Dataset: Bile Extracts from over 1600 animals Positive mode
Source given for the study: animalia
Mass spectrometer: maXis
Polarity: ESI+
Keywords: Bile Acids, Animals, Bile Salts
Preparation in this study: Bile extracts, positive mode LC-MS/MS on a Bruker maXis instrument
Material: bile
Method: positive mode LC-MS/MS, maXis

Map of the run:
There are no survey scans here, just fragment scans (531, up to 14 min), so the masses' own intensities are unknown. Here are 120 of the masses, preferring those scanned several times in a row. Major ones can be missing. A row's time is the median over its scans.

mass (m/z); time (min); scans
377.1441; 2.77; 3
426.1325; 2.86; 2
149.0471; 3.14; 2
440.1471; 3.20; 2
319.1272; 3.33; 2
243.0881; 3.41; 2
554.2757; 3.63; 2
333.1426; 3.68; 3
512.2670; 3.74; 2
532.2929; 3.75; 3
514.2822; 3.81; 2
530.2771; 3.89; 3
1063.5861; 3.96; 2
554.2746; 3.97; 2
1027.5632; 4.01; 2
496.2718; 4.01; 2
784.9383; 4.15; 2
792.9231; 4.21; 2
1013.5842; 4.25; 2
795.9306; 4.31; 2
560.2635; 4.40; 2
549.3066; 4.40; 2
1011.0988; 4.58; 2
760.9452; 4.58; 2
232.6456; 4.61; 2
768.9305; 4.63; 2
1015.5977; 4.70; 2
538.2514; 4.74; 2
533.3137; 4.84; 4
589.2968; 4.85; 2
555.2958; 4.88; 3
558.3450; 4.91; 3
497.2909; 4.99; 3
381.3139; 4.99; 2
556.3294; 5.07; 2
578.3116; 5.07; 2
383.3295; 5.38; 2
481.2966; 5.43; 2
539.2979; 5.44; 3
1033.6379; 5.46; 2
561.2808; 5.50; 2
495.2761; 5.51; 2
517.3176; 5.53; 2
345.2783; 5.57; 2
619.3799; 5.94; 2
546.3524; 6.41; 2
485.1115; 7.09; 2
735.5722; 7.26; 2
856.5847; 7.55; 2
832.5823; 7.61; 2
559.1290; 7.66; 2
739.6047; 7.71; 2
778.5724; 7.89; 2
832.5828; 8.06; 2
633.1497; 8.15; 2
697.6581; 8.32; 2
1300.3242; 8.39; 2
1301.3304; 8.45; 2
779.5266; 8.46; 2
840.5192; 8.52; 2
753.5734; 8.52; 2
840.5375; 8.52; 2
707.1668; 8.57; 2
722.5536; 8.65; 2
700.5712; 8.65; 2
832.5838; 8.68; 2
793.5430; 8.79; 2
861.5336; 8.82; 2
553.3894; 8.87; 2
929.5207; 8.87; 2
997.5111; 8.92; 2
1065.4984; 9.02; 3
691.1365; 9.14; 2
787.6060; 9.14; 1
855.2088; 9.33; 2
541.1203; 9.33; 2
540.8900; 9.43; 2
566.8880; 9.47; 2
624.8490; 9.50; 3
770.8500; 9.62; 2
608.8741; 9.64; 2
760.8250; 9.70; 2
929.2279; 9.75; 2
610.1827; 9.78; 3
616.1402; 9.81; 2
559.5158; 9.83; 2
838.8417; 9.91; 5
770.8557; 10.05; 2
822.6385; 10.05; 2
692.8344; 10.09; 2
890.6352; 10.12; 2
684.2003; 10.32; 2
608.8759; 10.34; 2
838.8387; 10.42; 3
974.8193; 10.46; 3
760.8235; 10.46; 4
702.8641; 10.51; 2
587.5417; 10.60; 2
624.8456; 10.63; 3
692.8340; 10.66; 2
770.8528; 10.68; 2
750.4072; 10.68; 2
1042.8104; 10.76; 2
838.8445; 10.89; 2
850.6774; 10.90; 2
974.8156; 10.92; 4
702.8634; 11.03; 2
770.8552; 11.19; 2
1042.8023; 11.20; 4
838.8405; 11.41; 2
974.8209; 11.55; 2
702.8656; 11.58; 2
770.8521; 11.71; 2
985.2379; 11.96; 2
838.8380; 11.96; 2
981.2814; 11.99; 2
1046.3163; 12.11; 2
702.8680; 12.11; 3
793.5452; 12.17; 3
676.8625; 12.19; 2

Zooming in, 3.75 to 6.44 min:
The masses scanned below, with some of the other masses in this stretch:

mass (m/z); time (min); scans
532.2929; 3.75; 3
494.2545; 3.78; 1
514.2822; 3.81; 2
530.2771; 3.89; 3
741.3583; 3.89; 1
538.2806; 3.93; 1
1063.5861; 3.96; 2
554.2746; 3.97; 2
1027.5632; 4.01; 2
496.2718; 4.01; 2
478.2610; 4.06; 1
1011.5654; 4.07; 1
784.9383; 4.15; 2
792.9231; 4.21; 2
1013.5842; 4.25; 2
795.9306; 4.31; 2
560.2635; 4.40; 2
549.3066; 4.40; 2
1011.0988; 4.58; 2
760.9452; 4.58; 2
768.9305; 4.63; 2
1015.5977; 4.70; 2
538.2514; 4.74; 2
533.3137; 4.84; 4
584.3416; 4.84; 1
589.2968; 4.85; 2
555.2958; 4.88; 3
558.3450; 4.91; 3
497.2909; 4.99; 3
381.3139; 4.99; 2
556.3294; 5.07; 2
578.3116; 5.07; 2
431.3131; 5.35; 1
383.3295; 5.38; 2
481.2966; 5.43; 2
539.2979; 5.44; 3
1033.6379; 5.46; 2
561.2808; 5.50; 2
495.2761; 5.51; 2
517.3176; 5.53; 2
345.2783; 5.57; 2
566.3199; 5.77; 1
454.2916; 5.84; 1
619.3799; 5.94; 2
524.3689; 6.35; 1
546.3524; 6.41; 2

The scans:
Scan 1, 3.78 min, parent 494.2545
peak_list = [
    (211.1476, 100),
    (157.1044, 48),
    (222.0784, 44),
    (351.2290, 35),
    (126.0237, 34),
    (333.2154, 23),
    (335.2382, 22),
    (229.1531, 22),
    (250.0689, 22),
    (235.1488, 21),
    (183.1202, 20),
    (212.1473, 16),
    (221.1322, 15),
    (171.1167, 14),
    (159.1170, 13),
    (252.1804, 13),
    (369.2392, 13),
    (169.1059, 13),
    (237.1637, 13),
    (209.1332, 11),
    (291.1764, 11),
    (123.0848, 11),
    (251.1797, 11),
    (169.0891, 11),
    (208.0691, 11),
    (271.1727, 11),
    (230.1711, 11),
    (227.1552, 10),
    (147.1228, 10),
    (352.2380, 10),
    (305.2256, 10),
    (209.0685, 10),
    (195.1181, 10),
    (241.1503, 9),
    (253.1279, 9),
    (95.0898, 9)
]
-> Ion formula probably C26H40NO6S+. A better scan would help confirm this.
Peak formulas, by exact mass: 305.2256 C23H29+; 291.1764 C18H27OS+; 271.1727 C15H27O2S+; 252.1804 C11H26NO5+; 251.1797 C19H23+; 250.0689 C16H12NS+; 237.1637 C18H21+; 235.1488 C18H19+; 222.0784 C8H16NO4S+; 221.1322 C17H17+; 212.1473 C12H22NS+; 211.1476 C16H19+; 209.1332 C16H17+; 195.1181 C15H15+; 183.1202 C11H19S+; 171.1167 C13H15+; 169.0891 C12H11N+•; 159.1170 C12H15+; 157.1044 C9H17S+

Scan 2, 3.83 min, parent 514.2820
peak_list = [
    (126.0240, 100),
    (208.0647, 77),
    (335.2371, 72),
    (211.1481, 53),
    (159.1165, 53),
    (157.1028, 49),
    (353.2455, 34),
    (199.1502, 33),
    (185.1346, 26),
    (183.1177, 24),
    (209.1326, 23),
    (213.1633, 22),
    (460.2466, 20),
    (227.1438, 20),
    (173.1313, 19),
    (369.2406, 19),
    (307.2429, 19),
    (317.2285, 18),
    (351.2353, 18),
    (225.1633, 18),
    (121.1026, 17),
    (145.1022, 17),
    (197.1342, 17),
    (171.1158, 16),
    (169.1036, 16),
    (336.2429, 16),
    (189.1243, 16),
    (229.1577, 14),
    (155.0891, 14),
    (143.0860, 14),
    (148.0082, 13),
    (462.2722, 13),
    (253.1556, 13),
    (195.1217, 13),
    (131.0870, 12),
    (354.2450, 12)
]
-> C26H44NO7S+; most likely C26H43NO7S as [M+H]+. No structure assigned. Likely class: Steroids and steroid derivatives.
Possible structures for C26H43NO7S [M+H]+ (probability): 7-oxo-taurodeoxycholate, CC(CCC(=O)NCCS(=O)(=O)O)C1CCC2C3C(=O)CC4CC(O)CCC4(C)C3CC(O)C12C 0.11; CC(CCC(=O)NCCS(=O)(=O)O)C1CCC2C3C(=O)C(O)C4CC(O)CCC4(C)C3CCC12C (in silico) 0.06; none of these 0.83
Peak formulas, by exact mass: 460.2466 C23H40O7S+•; 369.2406 C24H33O3+; 353.2455 C24H33O2+; 351.2353 C21H35O2S+ (loss of C5H9NO5); 335.2371 C24H31O+; 307.2429 C23H31+; 229.1577 C16H21O+; 227.1438 C16H19O+; 225.1633 C17H21+; 213.1633 C16H21+; 211.1481 C16H19+; 209.1326 C16H17+; 208.0647 C7H14NO4S+; 199.1502 C12H23S+; 195.1217 C8H19O5+; 185.1346 C11H21S+; 183.1177 C14H15+; 171.1158 C13H15+; 169.1036 C10H17S+; 159.1165 C12H15+; 155.0891 C9H15S+; 145.1022 C11H13+; 143.0860 C11H11+

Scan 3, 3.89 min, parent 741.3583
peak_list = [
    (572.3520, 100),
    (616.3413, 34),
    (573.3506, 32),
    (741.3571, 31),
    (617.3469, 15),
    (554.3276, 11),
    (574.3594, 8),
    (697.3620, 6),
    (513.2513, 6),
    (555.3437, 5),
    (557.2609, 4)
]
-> Ranked ion formulas (unconfirmed): C39H53N2O12+ 0.13.

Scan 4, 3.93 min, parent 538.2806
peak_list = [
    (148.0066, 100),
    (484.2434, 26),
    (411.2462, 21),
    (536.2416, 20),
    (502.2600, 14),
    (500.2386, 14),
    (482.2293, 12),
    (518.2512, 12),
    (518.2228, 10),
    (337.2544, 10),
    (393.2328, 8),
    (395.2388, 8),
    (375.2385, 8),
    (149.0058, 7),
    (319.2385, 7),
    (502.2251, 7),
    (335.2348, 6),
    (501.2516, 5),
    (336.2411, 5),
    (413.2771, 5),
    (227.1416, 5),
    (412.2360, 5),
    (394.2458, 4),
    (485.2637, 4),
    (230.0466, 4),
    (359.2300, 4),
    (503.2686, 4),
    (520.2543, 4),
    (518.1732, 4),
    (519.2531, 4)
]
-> Ion formula probably C26H45NNaO7S+. Likely class: Steroids and steroid derivatives.
Possible structures for C26H45NO7S [M+Na]+ (probability): taurohyocholic acid, CC(CCC(=O)NCCS(=O)(=O)O)C1CCC2C3C(O)C(O)C4CC(O)CCC4(C)C3CCC12C 0.10; Taurocholic acid, CC(CCC(=O)NCCS(=O)(=O)O)C1CCC2C3C(O)CC4CC(O)CCC4(C)C3CC(O)C12C 0.05; CC(CCC(=O)NCCS(=O)(=O)O)C1CCC2C3C(O)CC4CC(O)CCC4(C)C3C(O)CC12C 0.03; none of these 0.82
Peak formulas, by exact mass: 482.2293 C23H39NaO7S+•; 411.2462 C22H37NO4S+•; 375.2385 C19H35O7+ (loss of C7H10NNaS); 148.0066 C4H6NO3S+

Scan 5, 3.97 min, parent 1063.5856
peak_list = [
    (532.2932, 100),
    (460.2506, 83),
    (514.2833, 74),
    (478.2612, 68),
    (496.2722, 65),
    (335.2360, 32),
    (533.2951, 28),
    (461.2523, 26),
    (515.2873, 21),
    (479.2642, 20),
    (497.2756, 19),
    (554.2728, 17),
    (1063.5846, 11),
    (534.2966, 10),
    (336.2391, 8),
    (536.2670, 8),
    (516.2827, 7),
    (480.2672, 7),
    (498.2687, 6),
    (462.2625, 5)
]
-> The ion is C52H91N2O16S2+. Likely class: Steroids and steroid derivatives.
Peak formulas, by exact mass: 1063.5846 precursor; 462.2625 C29H36NO4+

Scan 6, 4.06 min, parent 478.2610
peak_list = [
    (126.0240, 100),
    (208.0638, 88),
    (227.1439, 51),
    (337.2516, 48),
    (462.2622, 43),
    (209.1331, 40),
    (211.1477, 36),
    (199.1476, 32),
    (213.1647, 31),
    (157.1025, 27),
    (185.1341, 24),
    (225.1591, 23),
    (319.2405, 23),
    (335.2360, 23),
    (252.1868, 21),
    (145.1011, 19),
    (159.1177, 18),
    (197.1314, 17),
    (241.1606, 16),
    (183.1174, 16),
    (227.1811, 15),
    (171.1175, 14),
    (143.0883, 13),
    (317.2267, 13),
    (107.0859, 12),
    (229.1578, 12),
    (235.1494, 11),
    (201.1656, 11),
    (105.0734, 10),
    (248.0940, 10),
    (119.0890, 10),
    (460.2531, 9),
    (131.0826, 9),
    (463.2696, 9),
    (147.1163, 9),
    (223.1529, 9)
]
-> Ion formula probably C26H40NO5S+.
Peak formulas, by exact mass: 460.2531 C26H38NO4S+ (loss of H2O); 337.2516 C24H33O+ (loss of C2H7NO4S); 335.2360 C24H31O+; 319.2405 C24H31+; 317.2267 C24H29+; 252.1868 C19H24+•; 248.0940 C10H18NO4S+; 241.1606 C14H25OS+; 235.1494 C18H19+; 229.1578 C16H21O+; 227.1811 C17H23+; 227.1439 C16H19O+; 213.1647 C16H21+; 211.1477 C16H19+; 209.1331 C16H17+; 208.0638 C7H14NO4S+; 199.1476 C15H19+; 197.1314 C15H17+; 183.1174 C14H15+; 171.1175 C13H15+; 159.1177 C12H15+; 147.1163 C11H15+; 145.1011 C11H13+; 143.0883 C8H15S+; 119.0890 C6H15S+; 107.0859 C8H11+; 105.0734 C5H13S+

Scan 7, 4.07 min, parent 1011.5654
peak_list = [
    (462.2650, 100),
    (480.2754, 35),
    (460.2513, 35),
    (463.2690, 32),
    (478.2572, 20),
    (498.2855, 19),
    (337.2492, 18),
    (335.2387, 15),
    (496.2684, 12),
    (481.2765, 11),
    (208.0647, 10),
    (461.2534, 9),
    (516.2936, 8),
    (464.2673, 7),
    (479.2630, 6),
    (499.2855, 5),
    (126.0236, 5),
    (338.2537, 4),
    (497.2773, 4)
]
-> Ion formula probably C54H84NaO16+. This ion alone may not settle the call.
Peak formulas, by exact mass: 498.2855 C26H42O9+•; 497.2773 C26H41O9+; 496.2684 C26H40O9+•; 480.2754 C26H40O8+•; 337.2492 C22H34NaO+; 335.2387 C24H31O+

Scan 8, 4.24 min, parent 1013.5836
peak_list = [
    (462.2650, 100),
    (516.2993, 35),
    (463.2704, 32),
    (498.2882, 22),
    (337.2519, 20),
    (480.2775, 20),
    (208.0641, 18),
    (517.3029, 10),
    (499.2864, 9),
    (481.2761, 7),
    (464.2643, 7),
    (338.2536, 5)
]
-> Ion formula probably C52H89N2O13S2+. This ion alone may not settle the call.
Peak formulas, by exact mass: 208.0641 C7H14NO4S+

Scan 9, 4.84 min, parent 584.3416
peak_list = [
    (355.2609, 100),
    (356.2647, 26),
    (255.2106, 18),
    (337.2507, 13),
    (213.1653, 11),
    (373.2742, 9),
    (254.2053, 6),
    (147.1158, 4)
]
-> C30H50NO10+; most likely C30H46O10 as [M+NH4]+. No structure assigned. Likely class: Steroids and steroid derivatives.
Peak formulas, by exact mass: 373.2742 C24H37O3+; 355.2609 C24H35O2+; 255.2106 C19H27+; 213.1653 C16H21+; 147.1158 C11H15+

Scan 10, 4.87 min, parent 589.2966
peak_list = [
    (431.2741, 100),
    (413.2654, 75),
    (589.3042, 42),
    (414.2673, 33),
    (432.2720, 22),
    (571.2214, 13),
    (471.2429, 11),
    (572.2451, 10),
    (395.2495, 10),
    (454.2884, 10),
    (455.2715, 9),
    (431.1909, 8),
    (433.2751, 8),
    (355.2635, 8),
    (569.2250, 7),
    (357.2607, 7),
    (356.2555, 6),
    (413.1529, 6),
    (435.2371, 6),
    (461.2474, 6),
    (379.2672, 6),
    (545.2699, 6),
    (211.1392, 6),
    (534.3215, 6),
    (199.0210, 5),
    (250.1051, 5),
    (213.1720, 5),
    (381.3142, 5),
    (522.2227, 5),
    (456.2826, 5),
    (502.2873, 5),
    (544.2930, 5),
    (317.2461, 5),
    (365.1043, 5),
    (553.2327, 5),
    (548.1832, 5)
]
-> Comes out with scan 9, and together they fit one molecule, C30H46O10, as [M+NH4]+ there and [M+Na]+ here. That would make the ion C30H46NaO10+.
Peak formulas, by exact mass: 589.3042 precursor; 545.2699 C28H42NaO9+ (loss of C2H4O); 431.2741 C24H40NaO5+ (loss of C6H6O5); 413.2654 C24H38NaO4+ (loss of C6H8O6); 379.2672 C19H39O7+; 357.2607 C18H38NaO5+; 355.2635 C24H35O2+; 199.0210 C6H8NaO6+

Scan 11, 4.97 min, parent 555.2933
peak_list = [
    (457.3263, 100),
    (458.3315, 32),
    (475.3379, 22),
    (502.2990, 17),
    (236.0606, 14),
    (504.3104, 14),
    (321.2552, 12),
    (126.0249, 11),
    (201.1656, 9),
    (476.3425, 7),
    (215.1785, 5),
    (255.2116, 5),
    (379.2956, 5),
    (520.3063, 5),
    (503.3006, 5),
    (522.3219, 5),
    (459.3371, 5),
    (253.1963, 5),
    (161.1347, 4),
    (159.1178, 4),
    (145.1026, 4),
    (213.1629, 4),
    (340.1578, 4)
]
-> C27H48NaO8S+; most likely C27H48O8S as [M+Na]+. No structure assigned. Likely class: Steroids and steroid derivatives.
Peak formulas, by exact mass: 502.2990 C26H46O7S+•; 475.3379 C27H48NaO5+ (loss of SO3); 457.3263 C27H46NaO4+ (loss of H2O4S); 255.2116 C19H27+; 159.1178 C12H15+

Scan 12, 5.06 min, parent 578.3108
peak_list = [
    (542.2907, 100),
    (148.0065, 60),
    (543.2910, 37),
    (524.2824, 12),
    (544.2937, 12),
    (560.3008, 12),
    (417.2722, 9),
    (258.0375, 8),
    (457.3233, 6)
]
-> C29H49NNaO7S+; most likely C29H49NO7S as [M+Na]+. No structure assigned. Likely class: Steroids and steroid derivatives.
Peak formulas, by exact mass: 560.3008 C29H47NNaO6S+ (loss of H2O); 148.0065 C4H6NO3S+

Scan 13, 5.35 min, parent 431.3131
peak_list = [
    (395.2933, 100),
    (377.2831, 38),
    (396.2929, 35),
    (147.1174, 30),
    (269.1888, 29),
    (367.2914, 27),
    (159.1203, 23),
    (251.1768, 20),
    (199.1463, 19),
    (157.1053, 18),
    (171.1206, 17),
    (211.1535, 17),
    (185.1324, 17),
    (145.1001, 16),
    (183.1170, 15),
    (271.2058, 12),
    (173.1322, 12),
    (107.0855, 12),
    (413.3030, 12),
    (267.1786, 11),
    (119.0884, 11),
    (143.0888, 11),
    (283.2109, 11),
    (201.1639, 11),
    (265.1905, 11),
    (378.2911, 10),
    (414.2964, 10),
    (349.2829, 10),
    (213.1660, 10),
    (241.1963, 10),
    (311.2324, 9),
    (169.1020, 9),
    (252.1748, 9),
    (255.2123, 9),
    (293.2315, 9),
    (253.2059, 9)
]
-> The ion is C27H43O4+.
Peak formulas, by exact mass: 413.3030 C27H41O3+ (loss of H2O); 395.2933 C27H39O2+ (loss of 2 H2O); 378.2911 C27H38O+•; 377.2831 C27H37O+ (loss of 3 H2O); 271.2058 C19H27O+ (loss of C8H16O3); 269.1888 C19H25O+ (loss of C8H18O3); 255.2123 C19H27+ (loss of C8H16O4); 241.1963 C18H25+ (loss of C9H18O4); 201.1639 C15H21+; 185.1324 C14H17+; 183.1170 C14H15+; 173.1322 C13H17+; 169.1020 C13H13+; 147.1174 C11H15+; 145.1001 C11H13+; 107.0855 C8H11+

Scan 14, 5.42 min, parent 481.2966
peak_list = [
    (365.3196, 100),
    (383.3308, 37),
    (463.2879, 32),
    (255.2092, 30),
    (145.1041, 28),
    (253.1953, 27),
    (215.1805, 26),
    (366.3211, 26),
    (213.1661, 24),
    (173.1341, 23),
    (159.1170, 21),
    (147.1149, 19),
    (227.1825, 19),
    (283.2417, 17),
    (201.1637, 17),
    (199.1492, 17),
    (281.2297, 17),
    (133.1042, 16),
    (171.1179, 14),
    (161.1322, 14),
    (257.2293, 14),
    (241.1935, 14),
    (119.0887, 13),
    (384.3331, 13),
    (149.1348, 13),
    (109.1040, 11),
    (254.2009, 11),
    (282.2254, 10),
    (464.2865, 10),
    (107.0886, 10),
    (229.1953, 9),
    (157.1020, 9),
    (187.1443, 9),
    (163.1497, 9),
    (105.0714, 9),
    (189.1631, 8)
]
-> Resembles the [M+H-2H2O]+ spectrum of a known compound (CC(CCCC(C)(O)COS(=O)(=O)O)C1CCC2C3C(O)CC4CC(O)CCC4(C)C3CC(O)C12C, m/z 497.2931); the precursor differs by -O. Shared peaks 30, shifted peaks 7. Ion formula C27H45O5S+. The link is tentative.
Peak formulas, by exact mass: 463.2879 C27H43O4S+ (loss of H2O); 383.3308 C27H43O+ (loss of H2O4S); 281.2297 C18H33S+; 257.2293 C16H33S+; 255.2092 C19H27+; 253.1953 C19H25+; 241.1935 C18H25+; 229.1953 C17H25+; 227.1825 C14H27S+; 215.1805 C16H23+; 213.1661 C13H25S+; 201.1637 C15H21+; 199.1492 C15H19+; 189.1631 C14H21+; 171.1179 C13H15+; 161.1322 C12H17+; 159.1170 C12H15+; 157.1020 C12H13+; 145.1041 C8H17S+; 133.1042 C7H17S+; 119.0887 C6H15S+

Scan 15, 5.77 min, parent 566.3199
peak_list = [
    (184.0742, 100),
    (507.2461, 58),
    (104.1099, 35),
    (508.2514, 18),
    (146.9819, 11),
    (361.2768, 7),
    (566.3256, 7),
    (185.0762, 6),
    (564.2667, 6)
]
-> The ion is C28H50NNaO7P+.
Peak formulas, by exact mass: 566.3256 precursor; 507.2461 C25H41NaO7P+ (loss of C3H9N); 146.9819 C2H5NaO4P+

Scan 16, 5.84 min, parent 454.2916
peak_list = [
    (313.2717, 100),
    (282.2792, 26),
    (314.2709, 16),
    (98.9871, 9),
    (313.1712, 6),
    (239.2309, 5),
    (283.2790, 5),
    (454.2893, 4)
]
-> lysophosphatidylethanolamine; LPE 16:0; C21H44NO7P; [M+H]+.
Peak formulas, by exact mass: 454.2893 precursor; 314.2709 C18H36NO3+ (loss of C3H9O4P); 313.2717 C19H37O3+ (loss of C2H8NO4P); 282.2792 C18H36NO+ (loss of C3H9O6P)

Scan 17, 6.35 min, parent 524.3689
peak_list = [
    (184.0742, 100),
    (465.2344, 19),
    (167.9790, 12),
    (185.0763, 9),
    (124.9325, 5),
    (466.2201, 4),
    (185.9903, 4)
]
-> The ion is C26H55NO7P+. Likely class: Glycerophospholipids.
Peak formulas, by exact mass: 184.0742 C5H15NO4P+

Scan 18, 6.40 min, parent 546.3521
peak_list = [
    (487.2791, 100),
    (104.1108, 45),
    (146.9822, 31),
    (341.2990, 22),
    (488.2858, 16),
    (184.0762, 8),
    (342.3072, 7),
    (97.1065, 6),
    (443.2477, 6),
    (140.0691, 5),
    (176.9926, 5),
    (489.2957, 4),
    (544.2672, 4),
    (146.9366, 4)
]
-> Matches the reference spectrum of LPC 18:0: C26H54NO7P, ion [M+Na]+. The spectrum gives chain length, not branching or attachment site. Compound class: lysophosphatidylcholine.
Peak formulas, by exact mass: 487.2791 C23H45NaO7P+ (loss of C3H9N); 184.0762 C12H10NO+; 176.9926 C3H7NaO5P+; 146.9822 C2H5NaO4P+

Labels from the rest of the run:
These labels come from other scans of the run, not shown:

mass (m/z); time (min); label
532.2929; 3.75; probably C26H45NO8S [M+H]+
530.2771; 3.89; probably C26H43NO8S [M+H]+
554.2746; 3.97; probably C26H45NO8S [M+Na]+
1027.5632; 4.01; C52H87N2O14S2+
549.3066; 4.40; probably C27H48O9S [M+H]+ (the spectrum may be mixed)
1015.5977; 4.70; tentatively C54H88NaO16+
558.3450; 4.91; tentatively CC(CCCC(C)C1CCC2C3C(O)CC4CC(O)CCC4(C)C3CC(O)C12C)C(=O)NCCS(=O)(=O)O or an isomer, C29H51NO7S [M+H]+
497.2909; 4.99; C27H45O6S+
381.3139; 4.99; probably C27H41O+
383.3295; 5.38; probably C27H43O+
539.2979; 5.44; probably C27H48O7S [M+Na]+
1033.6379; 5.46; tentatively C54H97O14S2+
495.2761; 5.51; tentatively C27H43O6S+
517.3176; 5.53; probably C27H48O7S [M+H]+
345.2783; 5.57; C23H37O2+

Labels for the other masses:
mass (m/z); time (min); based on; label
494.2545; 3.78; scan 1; tentatively C26H40NO6S+
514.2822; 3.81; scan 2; probably C26H43NO7S [M+H]+
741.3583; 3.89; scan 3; unknown
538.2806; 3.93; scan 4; tentatively C26H45NNaO7S+
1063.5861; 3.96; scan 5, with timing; probably [2M+H]+ of the molecule that gives 554.2746 (C26H45NO8S)
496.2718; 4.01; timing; probably [M+H-2H2O]+ of the molecule that gives 554.2746 (C26H45NO8S)
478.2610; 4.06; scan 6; tentatively C26H40NO5S+
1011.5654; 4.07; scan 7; tentatively C54H84NaO16+
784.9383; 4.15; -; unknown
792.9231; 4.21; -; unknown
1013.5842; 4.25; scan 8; tentatively C52H89N2O13S2+
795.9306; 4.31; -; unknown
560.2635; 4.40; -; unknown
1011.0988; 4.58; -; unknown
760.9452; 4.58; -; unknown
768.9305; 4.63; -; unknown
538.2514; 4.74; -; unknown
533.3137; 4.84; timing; probably [M+H]+ of the molecule that gives 555.2958 (C27H48O8S)
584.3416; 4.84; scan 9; probably C30H46O10 [M+NH4]+
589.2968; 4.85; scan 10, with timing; probably [M+Na]+ of the molecule that gives 584.3416 (C30H46O10)
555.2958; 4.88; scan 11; probably C27H48O8S [M+Na]+
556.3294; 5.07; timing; probably [M+H]+ of the molecule that gives 578.3116 (C29H49NO7S)
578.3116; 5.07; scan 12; probably C29H49NO7S [M+Na]+
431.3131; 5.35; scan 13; C27H43O4+
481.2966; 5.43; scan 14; C27H45O5S+
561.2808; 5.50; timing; probably [M+2Na-H]+ of the molecule that gives 517.3176 (C27H48O7S)
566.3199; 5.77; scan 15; C28H50NNaO7P+
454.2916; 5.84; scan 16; LPE 16:0, C21H44NO7P [M+H]+
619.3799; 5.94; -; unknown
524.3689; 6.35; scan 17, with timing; probably [M+H]+ of the molecule that gives 546.3524 (putatively LPC 18:0)
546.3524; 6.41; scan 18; putatively LPC 18:0, C26H54NO7P [M+Na]+

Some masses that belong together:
- At 3.97 min, 3 masses probably come from one molecule, C26H45NO8S: 554.2746 [M+Na]+, 496.2718 [M+H-2H2O]+ and 1063.5861 [2M+H]+.
- At 4.84 min, 2 masses probably come from one molecule, C30H46O10: 584.3416 [M+NH4]+ and 589.2968 [M+Na]+.
- At 4.88 min, 2 masses probably come from one molecule, C27H48O8S: 555.2958 [M+Na]+ and 533.3137 [M+H]+.
- At 5.07 min, 2 masses probably come from one molecule, C29H49NO7S: 578.3116 [M+Na]+ and 556.3294 [M+H]+.
- At 5.53 min, 2 masses probably come from one molecule, C27H48O7S: 517.3176 [M+H]+ and 561.2808 [M+2Na-H]+.
- At 6.41 min, 2 masses probably come from one molecule, putatively LPC 18:0 (C26H54NO7P): 546.3524 [M+Na]+ and 524.3689 [M+H]+.